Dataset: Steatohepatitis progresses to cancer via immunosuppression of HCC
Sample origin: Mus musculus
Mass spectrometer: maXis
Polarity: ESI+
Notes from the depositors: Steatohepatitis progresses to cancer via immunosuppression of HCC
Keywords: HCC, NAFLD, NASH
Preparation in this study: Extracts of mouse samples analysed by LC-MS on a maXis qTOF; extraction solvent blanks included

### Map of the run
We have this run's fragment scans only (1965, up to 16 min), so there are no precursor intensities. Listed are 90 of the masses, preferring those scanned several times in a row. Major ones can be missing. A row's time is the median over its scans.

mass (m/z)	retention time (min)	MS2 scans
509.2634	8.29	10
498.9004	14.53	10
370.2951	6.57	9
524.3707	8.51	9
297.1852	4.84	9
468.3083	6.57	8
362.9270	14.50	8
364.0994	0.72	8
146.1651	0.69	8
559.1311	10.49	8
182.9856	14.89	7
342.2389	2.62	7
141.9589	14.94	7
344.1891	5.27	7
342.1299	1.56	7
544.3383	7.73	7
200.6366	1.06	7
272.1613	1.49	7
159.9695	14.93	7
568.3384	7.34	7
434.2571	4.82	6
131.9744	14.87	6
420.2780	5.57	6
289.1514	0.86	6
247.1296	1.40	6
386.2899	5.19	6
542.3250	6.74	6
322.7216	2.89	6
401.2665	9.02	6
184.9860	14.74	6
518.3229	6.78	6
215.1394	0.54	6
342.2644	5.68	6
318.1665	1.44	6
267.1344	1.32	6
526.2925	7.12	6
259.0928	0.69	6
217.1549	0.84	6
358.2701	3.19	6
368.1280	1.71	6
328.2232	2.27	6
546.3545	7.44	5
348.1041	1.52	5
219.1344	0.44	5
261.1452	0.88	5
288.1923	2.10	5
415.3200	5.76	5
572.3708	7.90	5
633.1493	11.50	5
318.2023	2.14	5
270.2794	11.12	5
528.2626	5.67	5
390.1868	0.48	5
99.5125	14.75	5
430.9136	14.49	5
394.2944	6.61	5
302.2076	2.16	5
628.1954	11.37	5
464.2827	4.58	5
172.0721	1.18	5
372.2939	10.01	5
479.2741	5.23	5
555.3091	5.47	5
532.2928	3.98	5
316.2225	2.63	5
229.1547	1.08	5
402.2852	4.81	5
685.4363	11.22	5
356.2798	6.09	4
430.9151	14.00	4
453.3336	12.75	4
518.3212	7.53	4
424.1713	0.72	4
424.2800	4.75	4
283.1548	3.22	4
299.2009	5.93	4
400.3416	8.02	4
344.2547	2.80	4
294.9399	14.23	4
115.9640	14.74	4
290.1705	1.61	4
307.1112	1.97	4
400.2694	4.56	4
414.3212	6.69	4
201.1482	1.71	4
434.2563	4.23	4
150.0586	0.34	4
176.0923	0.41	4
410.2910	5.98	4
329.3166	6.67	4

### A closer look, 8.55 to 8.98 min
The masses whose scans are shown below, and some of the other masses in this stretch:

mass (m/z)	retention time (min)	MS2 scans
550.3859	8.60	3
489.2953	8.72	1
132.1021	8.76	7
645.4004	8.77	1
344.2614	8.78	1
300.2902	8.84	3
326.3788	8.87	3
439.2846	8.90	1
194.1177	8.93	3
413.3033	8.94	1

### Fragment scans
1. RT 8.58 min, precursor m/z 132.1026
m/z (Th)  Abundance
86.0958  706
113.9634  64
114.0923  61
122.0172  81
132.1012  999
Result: [M+H]+ of C6H13NO2; a weak lead is Leucine, CC(C)CC(N)C(=O)O or something close to it. Class: Carboxylic acids and derivatives.
Peak formulas, by exact mass: 132.1012: precursor; 114.0923: C6H12NO+; 86.0958: C5H12N+

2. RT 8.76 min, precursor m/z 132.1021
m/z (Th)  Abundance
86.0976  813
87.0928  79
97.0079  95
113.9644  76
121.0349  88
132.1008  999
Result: Ion C6H14NO2+, likely [M+H]+ of C6H13NO2; structure open. Class: Carboxylic acids and derivatives.
Chance of each structure for C6H13NO2 [M+H]+: Leucine, CC(C)CC(N)C(=O)O (0.37); Isoleucine, CCC(C)C(N)C(=O)O (0.03); other (0.60)
Peak formulas, by exact mass: 132.1008: precursor; 86.0976: C5H12N+

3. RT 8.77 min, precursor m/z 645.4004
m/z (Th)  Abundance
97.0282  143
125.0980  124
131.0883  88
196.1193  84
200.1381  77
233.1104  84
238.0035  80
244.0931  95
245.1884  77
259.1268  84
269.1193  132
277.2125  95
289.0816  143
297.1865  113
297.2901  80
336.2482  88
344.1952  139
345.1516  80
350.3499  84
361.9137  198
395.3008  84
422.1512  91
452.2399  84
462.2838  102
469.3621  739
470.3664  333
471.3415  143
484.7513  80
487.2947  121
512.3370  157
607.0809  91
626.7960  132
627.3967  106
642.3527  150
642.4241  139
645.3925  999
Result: Best ion formula, uncertain: C35H58NaO9+. This scan alone may not settle the call.
Peak formulas, by exact mass: 645.3925: precursor; 487.2947: C25H43O9+; 469.3621: C29H50NaO3+; 395.3008: C20H43O7+; 297.1865: C20H25O2+; 277.2125: C16H30NaO2+; 269.1193: C17H17O3+; 97.0282: C5H5O2+

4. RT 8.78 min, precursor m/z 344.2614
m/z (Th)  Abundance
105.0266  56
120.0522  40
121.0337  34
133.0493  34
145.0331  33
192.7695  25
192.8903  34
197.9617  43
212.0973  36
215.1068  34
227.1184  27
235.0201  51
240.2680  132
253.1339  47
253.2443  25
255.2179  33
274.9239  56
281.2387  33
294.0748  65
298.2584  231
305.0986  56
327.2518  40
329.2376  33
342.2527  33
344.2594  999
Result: Best ion formula, uncertain: C19H38NO2S+. This scan alone may not settle the call.

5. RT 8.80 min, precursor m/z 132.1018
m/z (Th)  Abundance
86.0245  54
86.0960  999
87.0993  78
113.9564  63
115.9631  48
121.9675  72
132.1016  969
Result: [M+H]+ of C6H13NO2; a weak lead is Leucine, CC(C)CC(N)C(=O)O or something close to it. Class: Carboxylic acids and derivatives. This scan alone may not settle the call.
Peak formulas, by exact mass: 132.1016: precursor; 86.0960: C5H12N+

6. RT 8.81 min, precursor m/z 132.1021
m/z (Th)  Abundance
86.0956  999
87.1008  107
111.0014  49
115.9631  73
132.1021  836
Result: [M+H]+ of C6H13NO2; a weak lead is Leucine, CC(C)CC(N)C(=O)O or something close to it. Class: Carboxylic acids and derivatives.
Peak formulas, by exact mass: 132.1021: precursor; 86.0956: C5H12N+

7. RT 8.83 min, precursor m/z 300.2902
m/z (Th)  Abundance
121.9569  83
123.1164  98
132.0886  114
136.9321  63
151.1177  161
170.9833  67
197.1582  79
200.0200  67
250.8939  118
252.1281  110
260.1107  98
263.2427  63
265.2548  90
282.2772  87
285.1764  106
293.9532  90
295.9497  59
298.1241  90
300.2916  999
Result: The ion is C18H38NO2+.

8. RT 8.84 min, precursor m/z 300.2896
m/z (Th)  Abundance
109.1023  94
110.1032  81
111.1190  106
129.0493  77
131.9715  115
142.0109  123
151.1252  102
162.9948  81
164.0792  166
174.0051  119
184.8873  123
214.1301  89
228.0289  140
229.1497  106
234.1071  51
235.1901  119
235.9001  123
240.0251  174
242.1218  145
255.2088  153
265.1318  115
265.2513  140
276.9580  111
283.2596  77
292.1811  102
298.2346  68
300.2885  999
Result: Best ion formula, uncertain: C18H38NO2+. Some main peaks are unassigned, so the spectrum may be mixed.

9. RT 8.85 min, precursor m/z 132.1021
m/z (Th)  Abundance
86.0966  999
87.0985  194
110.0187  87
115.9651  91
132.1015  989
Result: [M+H]+ of C6H13NO2; a weak lead is Leucine, CC(C)CC(N)C(=O)O or something close to it.
Peak formulas, by exact mass: 132.1015: precursor; 86.0966: C5H12N+

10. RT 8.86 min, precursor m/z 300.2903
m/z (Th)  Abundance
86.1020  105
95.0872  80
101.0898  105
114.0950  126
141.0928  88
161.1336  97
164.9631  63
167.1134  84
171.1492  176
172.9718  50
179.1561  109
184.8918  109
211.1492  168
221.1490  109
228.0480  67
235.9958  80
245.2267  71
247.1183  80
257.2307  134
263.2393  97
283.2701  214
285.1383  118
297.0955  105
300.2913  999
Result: Best ion formula, uncertain: C18H38NO2+. Some main peaks are unassigned, so the spectrum may be mixed.

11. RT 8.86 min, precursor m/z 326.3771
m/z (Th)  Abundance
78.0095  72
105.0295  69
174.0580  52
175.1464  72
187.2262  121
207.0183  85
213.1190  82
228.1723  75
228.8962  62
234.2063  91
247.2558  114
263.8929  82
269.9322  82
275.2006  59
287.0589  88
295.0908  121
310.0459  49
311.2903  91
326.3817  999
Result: The ion is C22H48N+. This scan alone may not settle the call.

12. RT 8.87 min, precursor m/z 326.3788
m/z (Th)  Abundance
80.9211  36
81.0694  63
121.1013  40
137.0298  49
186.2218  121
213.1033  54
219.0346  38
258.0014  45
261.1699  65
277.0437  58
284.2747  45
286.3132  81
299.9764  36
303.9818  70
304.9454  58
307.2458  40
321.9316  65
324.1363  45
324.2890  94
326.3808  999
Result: Best ion formula, uncertain: C22H48N+. This scan alone may not settle the call.

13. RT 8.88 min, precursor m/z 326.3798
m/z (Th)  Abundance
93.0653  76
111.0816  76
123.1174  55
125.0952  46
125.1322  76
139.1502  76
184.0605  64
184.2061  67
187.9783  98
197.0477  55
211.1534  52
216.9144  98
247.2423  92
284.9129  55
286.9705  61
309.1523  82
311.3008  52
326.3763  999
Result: Best ion formula, uncertain: C22H48N+. This scan alone may not settle the call.

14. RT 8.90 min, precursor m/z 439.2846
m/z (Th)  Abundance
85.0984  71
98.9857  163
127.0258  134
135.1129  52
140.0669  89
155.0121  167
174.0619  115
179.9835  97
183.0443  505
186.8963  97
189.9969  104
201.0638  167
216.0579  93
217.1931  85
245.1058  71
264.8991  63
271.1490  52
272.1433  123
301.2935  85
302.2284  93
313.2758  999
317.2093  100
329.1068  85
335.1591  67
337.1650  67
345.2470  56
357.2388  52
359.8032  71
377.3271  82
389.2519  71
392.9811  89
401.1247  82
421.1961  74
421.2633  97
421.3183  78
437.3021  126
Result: Best ion formula, uncertain: C21H44O7P+. This scan alone may not settle the call.

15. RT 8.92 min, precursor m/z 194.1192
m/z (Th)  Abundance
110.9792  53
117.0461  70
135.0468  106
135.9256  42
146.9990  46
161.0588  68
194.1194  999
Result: The ion is C11H16NO2+. This scan alone may not settle the call.

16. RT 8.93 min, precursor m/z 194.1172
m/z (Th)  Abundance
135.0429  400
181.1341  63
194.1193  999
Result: The ion is C11H16NO2+. This scan alone may not settle the call.
Peak formulas, by exact mass: 194.1193: precursor; 135.0429: C8H7O2+

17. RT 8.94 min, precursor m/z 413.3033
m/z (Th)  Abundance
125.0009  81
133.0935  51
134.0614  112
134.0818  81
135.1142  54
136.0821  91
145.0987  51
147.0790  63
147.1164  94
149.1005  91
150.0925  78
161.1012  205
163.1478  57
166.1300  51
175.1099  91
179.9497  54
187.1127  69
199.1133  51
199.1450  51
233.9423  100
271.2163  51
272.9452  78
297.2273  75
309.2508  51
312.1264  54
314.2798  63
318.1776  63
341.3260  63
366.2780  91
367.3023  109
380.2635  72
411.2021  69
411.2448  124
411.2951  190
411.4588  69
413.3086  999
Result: The ion is C27H41O3+. This scan alone may not settle the call.

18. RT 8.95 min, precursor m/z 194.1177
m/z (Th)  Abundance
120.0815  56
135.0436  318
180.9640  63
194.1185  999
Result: Ion C11H16NO2+, likely [M+H]+ of C11H15NO2; structure open.
Chance of each structure for C11H15NO2 [M+H]+: CNC(C)Cc1cccc(C(=O)O)c1 (in silico) (0.07); 1,3-Benzodioxolylbutanamine, CCC(N)Cc1ccc2c(c1)OCO2 (0.04); N-(1,3-benzodioxol-5-ylmethyl)propan-2-amine, CC(C)NCc1ccc2c(c1)OCO2 (0.04); other (0.85)
Peak formulas, by exact mass: 194.1185: precursor; 135.0436: C8H7O2+; 120.0815: C8H10N+

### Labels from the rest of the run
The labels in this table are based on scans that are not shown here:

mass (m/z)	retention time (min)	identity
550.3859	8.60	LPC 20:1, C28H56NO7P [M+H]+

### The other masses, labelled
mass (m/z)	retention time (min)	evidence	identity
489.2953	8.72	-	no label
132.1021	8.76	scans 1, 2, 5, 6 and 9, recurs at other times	tentatively Leucine or an isomer, C6H13NO2 [M+H]+ (perhaps background, or a peak's tail)
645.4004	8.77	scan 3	tentatively C35H58NaO9+
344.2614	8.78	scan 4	tentatively C19H38NO2S+
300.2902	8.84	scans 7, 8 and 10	probably C18H38NO2+
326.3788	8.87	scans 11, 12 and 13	probably C22H48N+
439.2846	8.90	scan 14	tentatively C21H44O7P+
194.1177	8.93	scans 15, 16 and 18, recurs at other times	probably C11H15NO2 [M+H]+ (perhaps background, or a peak's tail)
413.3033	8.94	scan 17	probably C27H41O3+